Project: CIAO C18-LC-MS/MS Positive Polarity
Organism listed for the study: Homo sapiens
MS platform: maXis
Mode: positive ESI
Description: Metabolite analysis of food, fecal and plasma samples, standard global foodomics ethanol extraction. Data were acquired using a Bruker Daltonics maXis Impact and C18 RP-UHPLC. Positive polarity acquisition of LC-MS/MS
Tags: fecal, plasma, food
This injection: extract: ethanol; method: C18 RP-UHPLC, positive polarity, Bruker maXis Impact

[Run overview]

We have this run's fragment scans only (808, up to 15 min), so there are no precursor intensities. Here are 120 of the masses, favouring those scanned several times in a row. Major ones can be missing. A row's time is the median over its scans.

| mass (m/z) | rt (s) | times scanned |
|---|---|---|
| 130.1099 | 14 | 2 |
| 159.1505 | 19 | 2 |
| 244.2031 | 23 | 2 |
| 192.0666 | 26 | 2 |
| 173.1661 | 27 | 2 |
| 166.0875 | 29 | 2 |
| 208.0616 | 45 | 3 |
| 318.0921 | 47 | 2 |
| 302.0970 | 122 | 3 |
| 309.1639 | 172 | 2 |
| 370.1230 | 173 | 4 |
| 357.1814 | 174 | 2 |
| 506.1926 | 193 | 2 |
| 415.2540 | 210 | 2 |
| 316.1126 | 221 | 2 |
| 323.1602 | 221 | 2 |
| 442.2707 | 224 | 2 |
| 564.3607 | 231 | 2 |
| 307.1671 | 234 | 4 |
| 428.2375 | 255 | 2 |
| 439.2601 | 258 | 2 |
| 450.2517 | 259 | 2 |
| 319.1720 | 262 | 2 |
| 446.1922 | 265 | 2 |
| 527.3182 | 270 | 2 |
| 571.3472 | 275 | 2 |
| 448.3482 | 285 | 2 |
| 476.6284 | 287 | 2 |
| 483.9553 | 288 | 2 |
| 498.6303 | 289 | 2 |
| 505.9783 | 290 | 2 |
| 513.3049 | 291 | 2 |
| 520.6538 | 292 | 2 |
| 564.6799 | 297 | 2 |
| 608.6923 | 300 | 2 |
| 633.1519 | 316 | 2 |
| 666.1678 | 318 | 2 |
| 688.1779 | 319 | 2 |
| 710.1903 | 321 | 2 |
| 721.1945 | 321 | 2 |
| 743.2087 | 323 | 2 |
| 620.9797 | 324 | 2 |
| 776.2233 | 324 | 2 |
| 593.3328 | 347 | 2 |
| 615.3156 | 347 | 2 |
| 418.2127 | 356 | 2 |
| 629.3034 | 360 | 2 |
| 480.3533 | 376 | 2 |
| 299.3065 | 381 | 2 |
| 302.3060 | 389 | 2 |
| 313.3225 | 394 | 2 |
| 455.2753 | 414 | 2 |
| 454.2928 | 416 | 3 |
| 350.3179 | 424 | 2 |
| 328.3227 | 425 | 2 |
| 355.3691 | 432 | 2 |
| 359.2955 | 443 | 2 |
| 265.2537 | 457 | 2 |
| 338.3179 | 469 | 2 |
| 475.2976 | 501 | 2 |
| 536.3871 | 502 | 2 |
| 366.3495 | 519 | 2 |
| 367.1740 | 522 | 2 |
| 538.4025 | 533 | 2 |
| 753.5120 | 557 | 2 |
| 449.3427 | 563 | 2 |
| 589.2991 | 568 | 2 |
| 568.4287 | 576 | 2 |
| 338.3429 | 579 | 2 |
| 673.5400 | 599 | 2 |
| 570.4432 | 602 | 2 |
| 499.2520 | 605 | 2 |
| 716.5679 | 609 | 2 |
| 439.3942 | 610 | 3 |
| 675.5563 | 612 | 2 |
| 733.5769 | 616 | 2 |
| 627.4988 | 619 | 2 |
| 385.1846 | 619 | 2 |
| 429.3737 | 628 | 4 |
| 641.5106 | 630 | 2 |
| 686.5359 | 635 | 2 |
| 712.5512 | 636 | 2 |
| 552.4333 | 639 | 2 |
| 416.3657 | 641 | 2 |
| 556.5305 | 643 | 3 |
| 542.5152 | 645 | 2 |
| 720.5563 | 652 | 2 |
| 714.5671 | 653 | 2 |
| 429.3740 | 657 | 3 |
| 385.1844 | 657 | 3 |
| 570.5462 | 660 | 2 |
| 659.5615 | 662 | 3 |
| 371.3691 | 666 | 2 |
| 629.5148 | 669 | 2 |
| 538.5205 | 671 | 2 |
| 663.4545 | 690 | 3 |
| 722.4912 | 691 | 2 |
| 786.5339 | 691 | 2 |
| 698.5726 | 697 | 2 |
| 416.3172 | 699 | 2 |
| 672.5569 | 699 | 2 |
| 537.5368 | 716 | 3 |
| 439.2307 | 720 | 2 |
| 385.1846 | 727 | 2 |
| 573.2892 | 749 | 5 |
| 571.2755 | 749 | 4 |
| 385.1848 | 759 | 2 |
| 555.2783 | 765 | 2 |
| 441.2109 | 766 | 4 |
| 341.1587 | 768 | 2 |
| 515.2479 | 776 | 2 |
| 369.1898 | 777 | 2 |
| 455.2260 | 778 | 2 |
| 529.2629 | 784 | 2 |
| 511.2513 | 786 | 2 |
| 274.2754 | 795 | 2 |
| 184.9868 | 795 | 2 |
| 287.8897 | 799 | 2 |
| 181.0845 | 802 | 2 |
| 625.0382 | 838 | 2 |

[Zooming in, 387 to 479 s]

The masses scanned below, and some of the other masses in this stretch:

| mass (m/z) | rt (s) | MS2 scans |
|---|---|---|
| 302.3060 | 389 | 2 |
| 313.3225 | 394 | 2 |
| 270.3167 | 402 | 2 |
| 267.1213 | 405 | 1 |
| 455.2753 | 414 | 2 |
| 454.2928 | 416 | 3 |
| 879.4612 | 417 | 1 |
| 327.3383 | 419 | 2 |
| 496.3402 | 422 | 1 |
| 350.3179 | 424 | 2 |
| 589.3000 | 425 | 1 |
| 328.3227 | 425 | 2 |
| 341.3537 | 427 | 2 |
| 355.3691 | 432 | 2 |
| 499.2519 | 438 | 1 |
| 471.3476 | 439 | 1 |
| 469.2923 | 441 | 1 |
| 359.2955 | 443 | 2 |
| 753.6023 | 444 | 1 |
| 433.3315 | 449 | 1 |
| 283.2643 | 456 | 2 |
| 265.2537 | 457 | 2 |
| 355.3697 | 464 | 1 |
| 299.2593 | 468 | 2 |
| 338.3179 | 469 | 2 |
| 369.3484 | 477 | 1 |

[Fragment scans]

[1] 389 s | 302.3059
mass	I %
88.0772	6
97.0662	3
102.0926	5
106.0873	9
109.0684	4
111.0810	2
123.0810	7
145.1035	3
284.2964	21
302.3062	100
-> C18H40NO2+; most likely C18H39NO2 as [M+H]+. No structure assigned.
Peak formulas, by exact mass:
88.0772 = C4H10NO+
97.0662 = C6H9O+
102.0926 = C5H12NO+
106.0873 = C4H12NO2+
111.0810 = C7H11O+
284.2964 = C18H38NO+ loss of H2O
302.3062 = C18H40NO2+ (precursor)
Possible structures (probability):
stearic acid, CCCCCCCCCCCCCCCCCC(=O)O as [M+NH4]+, p=0.12
2,2'-(Tetradecylimino)diethanol, CCCCCCCCCCCCCCN(CCO)CCO as [M+H]+, p=0.05
not listed, p=0.83

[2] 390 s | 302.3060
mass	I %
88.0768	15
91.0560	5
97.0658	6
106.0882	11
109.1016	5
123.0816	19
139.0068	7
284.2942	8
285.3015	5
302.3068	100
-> The ion is C18H40NO2+.

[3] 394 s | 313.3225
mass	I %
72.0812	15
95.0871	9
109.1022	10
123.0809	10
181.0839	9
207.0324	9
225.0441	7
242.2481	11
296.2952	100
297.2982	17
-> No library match. No formula scored well. Fragments with one fitting formula: 109.1022 C8H13+, 95.0871 C7H11+, 72.0812 C4H10N+.

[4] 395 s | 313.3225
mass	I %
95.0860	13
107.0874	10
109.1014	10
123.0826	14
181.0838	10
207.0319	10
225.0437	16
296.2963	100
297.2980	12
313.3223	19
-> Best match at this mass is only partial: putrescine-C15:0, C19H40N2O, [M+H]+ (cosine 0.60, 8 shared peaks). Ranked ion formulas (unconfirmed): C19H41N2O+ 0.86. Top candidate: [M+H]+ of C19H40N2O. If C19H41N2O+: assigned ions: 296.2963 C19H38NO+, 109.1014 C8H13+, 107.0874 C8H11+, 95.0860 C7H11+. Losses from the precursor: NH3 to 296.2963.

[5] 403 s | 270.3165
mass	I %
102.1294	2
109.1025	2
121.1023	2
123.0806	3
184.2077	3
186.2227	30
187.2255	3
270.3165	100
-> The ion is C18H40N+. This scan alone may not settle the call.
Peak formulas, by exact mass:
102.1294 = C6H16N+
184.2077 = C12H26N+ loss of C6H14
186.2227 = C12H28N+ loss of C6H12
270.3165 = C18H40N+ (precursor)

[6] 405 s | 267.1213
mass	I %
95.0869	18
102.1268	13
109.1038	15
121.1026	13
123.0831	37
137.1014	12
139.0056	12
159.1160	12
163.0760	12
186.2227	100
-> Ion formula probably C12H20NaO5+. The call may need more than this one scan. Much of the strong signal is not assigned to this ion.

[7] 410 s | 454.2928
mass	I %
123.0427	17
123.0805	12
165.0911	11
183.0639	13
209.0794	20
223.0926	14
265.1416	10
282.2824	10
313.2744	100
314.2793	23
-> Level 3: LPE 16:0 | C21H44NO7P | [M+H]+.
Peak formulas, by exact mass:
282.2824 = C18H36NO+
313.2744 = C19H37O3+

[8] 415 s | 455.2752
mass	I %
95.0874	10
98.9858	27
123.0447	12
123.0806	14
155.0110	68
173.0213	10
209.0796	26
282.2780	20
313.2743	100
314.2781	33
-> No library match. No formula scored well.

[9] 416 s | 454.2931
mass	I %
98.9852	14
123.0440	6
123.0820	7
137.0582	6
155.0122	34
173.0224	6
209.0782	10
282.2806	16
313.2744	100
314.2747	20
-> Lipid: LPE 16:0 (C21H44NO7P, [M+H]+).
Peak formulas, by exact mass:
98.9852 = H4O4P+
155.0122 = C3H8O5P+
173.0224 = C3H10O6P+
282.2806 = C18H36NO+
313.2744 = C19H37O3+

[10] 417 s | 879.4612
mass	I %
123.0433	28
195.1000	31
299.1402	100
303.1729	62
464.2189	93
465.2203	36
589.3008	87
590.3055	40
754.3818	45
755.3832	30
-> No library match. No formula scored well.

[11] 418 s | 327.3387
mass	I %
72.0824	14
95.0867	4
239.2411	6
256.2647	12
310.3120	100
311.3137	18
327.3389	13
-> C20H43N2O+; most likely C20H42N2O as [M+H]+. No structure assigned.
Peak formulas, by exact mass:
72.0824 = C4H10N+
95.0867 = C7H11+
256.2647 = C16H34NO+ loss of C4H9N
310.3120 = C20H40NO+ loss of NH3
327.3389 = C20H43N2O+ (precursor)

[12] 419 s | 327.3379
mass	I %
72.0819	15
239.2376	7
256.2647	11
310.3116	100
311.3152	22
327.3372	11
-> C20H43N2O+; most likely C20H42N2O as [M+H]+. No structure assigned.
Peak formulas, by exact mass:
72.0819 = C4H10N+
239.2376 = C16H31O+ loss of C4H12N2
256.2647 = C16H34NO+ loss of C4H9N
310.3116 = C20H40NO+ loss of NH3
327.3372 = C20H43N2O+ (precursor)

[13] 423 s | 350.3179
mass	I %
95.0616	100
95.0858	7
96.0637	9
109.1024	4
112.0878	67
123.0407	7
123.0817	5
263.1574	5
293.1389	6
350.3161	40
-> C21H40N3O+; most likely C21H39N3O as [M+H]+. No structure assigned.
Peak formulas, by exact mass:
95.0616 = C5H7N2+
95.0858 = C7H11+
109.1024 = C8H13+
112.0878 = C5H10N3+
350.3161 = C21H40N3O+ (precursor)

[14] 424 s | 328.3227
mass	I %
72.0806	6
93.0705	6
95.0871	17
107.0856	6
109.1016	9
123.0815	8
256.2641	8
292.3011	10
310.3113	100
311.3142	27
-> C20H42NO2+; most likely C20H41NO2 as [M+H]+. No structure assigned.
Peak formulas, by exact mass:
72.0806 = C4H10N+
93.0705 = C7H9+
95.0871 = C7H11+
107.0856 = C8H11+
109.1016 = C8H13+
256.2641 = C16H34NO+ loss of C4H8O
292.3011 = C20H38N+ loss of 2 H2O
310.3113 = C20H40NO+ loss of H2O
Possible structures for C20H41NO2 [M+H]+ (probability):
NAE 18:0, CCCCCCCCCCCCCCCCCC(=O)NCCO, p=0.11
not listed, p=0.89

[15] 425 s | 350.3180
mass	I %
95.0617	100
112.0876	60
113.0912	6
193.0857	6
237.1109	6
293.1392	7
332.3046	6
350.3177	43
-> C21H40N3O+; most likely C21H39N3O as [M+H]+. No structure assigned. Likely class: Fatty Acyls.
Peak formulas, by exact mass:
95.0617 = C5H7N2+
112.0876 = C5H10N3+
350.3177 = C21H40N3O+ (precursor)

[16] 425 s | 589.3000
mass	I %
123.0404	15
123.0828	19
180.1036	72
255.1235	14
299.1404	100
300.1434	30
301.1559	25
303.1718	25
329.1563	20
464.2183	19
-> Ion formula probably C33H41N4O6+. This scan alone may not settle the call.
Peak formulas, by exact mass:
123.0404 = C2H7N2O4+
180.1036 = C10H14NO2+
299.1404 = C17H19N2O3+
301.1559 = C17H21N2O3+
303.1718 = C17H23N2O3+
329.1563 = C23H21O2+
Possible structures for C33H40N4O6 [M+H]+ (probability):
C=CC1=C(C)C(Cc2[nH]c(Cc3[nH]c(CC4NC(=O)C(C)=C4C=C)c(C)c3CCC(=O)O)c(CCC(=O)O)c2C)NC1=O, p=0.14
not listed, p=0.86

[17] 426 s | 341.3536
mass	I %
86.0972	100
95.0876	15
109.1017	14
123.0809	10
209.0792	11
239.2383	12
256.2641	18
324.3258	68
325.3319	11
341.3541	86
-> [M+H]+ of C21H44N2O; a weak lead is N-(5-aminopentyl)hexadecanamide, CCCCCCCCCCCCCCCC(=O)NCCCCCN or something close to it. The candidate was generated in silico.
Peak formulas, by exact mass:
86.0972 = C5H12N+
109.1017 = C8H13+
239.2383 = C16H31O+
256.2641 = C16H34NO+ loss of C5H11N
341.3541 = C21H45N2O+ (precursor)

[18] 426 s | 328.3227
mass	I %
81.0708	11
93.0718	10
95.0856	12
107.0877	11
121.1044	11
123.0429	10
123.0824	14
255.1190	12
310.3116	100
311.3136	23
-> Ion formula probably C20H42NO2+.
Peak formulas, by exact mass:
81.0708 = C6H9+
95.0856 = C7H11+
310.3116 = C20H40NO+ loss of H2O

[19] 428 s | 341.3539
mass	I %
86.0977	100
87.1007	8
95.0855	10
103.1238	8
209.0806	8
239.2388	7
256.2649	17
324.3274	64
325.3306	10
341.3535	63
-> C21H45N2O+; most likely C21H44N2O as [M+H]+. No structure assigned.
Peak formulas, by exact mass:
86.0977 = C5H12N+
95.0855 = C7H11+
103.1238 = C5H15N2+
239.2388 = C16H31O+
256.2649 = C16H34NO+ loss of C5H11N
324.3274 = C21H42NO+ loss of NH3
341.3535 = C21H45N2O+ (precursor)
Possible structures for C21H44N2O [M+H]+ (probability):
N-(5-aminopentyl)hexadecanamide, CCCCCCCCCCCCCCCC(=O)NCCCCCN (in silico), p=0.11
not listed, p=0.89

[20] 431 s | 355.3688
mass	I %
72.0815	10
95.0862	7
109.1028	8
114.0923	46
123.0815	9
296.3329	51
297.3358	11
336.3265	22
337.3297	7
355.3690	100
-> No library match. No formula scored well. Fragments with one fitting formula: 109.1028 C8H13+, 95.0862 C7H11+, 72.0815 C4H10N+.

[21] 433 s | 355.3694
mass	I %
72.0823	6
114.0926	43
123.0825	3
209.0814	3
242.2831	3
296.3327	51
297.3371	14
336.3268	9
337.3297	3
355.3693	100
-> [M+H]+ of C22H46N2O; probably CCCCCCCCCCCCCCCCNCCCCNC(C)=O or a near isomer. Likely class: Carboximidic acids and derivatives.
Peak formulas, by exact mass:
72.0823 = C4H10N+
114.0926 = C6H12NO+
296.3327 = C20H42N+ loss of C2H5NO
355.3693 = C22H47N2O+ (precursor)

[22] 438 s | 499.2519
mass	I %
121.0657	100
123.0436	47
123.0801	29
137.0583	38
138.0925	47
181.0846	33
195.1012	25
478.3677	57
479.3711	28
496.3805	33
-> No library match. No formula scored well.

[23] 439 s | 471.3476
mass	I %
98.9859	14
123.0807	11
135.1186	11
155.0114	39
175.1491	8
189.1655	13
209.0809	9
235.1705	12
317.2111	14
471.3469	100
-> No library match. No formula scored well. Fragments with one fitting formula: 135.1186 C10H15+.

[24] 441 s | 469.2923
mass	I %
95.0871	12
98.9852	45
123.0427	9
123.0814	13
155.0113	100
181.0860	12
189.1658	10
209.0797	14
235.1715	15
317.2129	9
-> A weak lead: LPG O-16:1, C22H45O8P, [M+H]+. This scan alone may not settle the call.
Peak formulas, by exact mass:
95.0871 = C7H11+
98.9852 = H4O4P+
155.0113 = C3H8O5P+
189.1658 = C14H21+
235.1715 = C15H23O2+
317.2129 = C20H29O3+

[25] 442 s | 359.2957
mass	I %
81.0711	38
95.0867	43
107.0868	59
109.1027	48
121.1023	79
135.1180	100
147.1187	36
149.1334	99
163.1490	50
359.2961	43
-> The ion is C24H39O2+.
Peak formulas, by exact mass:
81.0711 = C6H9+
95.0867 = C7H11+
107.0868 = C8H11+
109.1027 = C8H13+
121.1023 = C9H13+
135.1180 = C10H15+
147.1187 = C11H15+
149.1334 = C11H17+
163.1490 = C12H19+
359.2961 = C24H39O2+ (precursor)

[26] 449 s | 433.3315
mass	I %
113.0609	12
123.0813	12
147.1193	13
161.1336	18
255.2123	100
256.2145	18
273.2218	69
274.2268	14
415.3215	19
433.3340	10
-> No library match. No formula scored well. Losses from the precursor: H2O to 415.3215. Fragments with one fitting formula: 161.1336 C12H17+.

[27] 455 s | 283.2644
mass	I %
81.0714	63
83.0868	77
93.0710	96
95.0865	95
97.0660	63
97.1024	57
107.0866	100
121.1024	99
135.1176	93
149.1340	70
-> The ion is C18H35O2+.
Peak formulas, by exact mass:
81.0714 = C6H9+
83.0868 = C6H11+
93.0710 = C7H9+
95.0865 = C7H11+
97.0660 = C6H9O+
97.1024 = C7H13+
107.0866 = C8H11+
121.1024 = C9H13+
135.1176 = C10H15+
149.1340 = C11H17+

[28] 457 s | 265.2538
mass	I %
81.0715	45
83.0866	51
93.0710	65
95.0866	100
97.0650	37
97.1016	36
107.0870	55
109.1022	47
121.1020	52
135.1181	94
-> The ion is C18H33O+.
Peak formulas, by exact mass:
81.0715 = C6H9+
83.0866 = C6H11+
93.0710 = C7H9+
95.0866 = C7H11+
97.0650 = C6H9O+
97.1016 = C7H13+
107.0870 = C8H11+
109.1022 = C8H13+
121.1020 = C9H13+
135.1181 = C10H15+

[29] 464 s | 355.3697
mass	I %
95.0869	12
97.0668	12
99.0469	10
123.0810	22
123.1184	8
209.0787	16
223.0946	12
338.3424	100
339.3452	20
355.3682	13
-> C22H47N2O+; most likely C22H46N2O as [M+H]+. No structure assigned.

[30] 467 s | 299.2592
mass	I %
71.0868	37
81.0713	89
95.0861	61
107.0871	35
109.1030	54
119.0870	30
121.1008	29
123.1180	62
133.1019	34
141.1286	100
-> [M+H]+ of C18H34O3; best candidate, uncertain: 10-Oxooctadecanoic acid, CCCCCCCCC(=O)CCCCCCCCC(=O)O.
Peak formulas, by exact mass:
71.0868 = C5H11+
81.0713 = C6H9+
95.0861 = C7H11+
107.0871 = C8H11+
109.1030 = C8H13+
119.0870 = C9H11+
123.1180 = C9H15+
133.1019 = C10H13+
141.1286 = C9H17O+
Possible structures for C18H34O3 [M+H]+ (probability):
10-Oxooctadecanoic acid, CCCCCCCCC(=O)CCCCCCCCC(=O)O, p=0.65
not listed, p=0.35

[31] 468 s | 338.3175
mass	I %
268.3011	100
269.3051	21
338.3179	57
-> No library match. Ranked ion formulas (unconfirmed): C20H40N3O+ 0.65. Top candidate: [M+H]+ of C20H39N3O.

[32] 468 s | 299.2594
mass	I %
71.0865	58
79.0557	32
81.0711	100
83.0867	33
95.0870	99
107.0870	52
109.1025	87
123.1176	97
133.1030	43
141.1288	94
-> [M+H]+ of C18H34O3; best candidate, uncertain: 10-Oxooctadecanoic acid, CCCCCCCCC(=O)CCCCCCCCC(=O)O.
Peak formulas, by exact mass:
71.0865 = C5H11+
79.0557 = C6H7+
81.0711 = C6H9+
83.0867 = C6H11+
95.0870 = C7H11+
107.0870 = C8H11+
109.1025 = C8H13+
123.1176 = C9H15+
133.1030 = C10H13+
141.1288 = C9H17O+
Possible structures for C18H34O3 [M+H]+ (probability):
10-Oxooctadecanoic acid, CCCCCCCCC(=O)CCCCCCCCC(=O)O, p=0.65
not listed, p=0.35

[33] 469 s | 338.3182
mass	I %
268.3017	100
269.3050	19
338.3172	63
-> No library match. Ranked ion formulas (unconfirmed): C20H40N3O+ 0.19.

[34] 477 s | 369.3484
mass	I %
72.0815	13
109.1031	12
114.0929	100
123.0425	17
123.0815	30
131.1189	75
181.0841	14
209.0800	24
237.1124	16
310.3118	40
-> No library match. Ranked ion formulas (unconfirmed): C22H45N2O2+ 0.58. Top candidate: [M+H]+ of C22H44N2O2. If C22H45N2O2+: assigned ions: 310.3118 C20H40NO+, 131.1189 C6H15N2O+, 114.0929 C6H12NO+, 109.1031 C8H13+, 72.0815 C4H10N+.

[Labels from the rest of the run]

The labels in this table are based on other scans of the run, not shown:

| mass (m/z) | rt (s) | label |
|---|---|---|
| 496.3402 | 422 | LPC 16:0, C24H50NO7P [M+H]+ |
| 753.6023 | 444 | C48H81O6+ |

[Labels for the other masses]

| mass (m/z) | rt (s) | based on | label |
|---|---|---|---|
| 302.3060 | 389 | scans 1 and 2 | probably C18H39NO2 [M+H]+ |
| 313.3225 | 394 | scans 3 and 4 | unassigned |
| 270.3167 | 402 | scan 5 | probably C18H40N+ |
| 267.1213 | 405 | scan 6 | tentatively C12H20NaO5+ (the spectrum may be mixed) |
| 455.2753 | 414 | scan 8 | unassigned |
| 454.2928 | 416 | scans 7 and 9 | LPE 16:0, C21H44NO7P [M+H]+ |
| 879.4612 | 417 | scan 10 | unassigned |
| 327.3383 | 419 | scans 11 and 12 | probably C20H42N2O [M+H]+ |
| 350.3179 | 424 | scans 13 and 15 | probably C21H39N3O [M+H]+ |
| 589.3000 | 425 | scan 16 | tentatively C33H41N4O6+ |
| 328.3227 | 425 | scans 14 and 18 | probably C20H41NO2 [M+H]+ |
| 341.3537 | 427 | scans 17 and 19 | tentatively N-(5-aminopentyl)hexadecanamide or an isomer, C21H44N2O [M+H]+ |
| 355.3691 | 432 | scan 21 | likely CCCCCCCCCCCCCCCCNCCCCNC(C)=O or an isomer, C22H46N2O [M+H]+, usually a lab contaminant |
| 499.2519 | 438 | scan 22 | unassigned |
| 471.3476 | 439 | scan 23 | unassigned |
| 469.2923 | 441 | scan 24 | tentatively LPG O-16:1, C22H45O8P [M+H]+ |
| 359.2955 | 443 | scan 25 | C24H39O2+ |
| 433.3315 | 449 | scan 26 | unassigned |
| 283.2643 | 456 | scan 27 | C18H35O2+ |
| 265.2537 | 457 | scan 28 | C18H33O+ |
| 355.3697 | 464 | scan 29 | probably C22H46N2O [M+H]+ |
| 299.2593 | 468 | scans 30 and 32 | tentatively 10-Oxooctadecanoic acid, C18H34O3 [M+H]+ |
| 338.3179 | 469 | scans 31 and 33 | unassigned |
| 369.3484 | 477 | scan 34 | unassigned |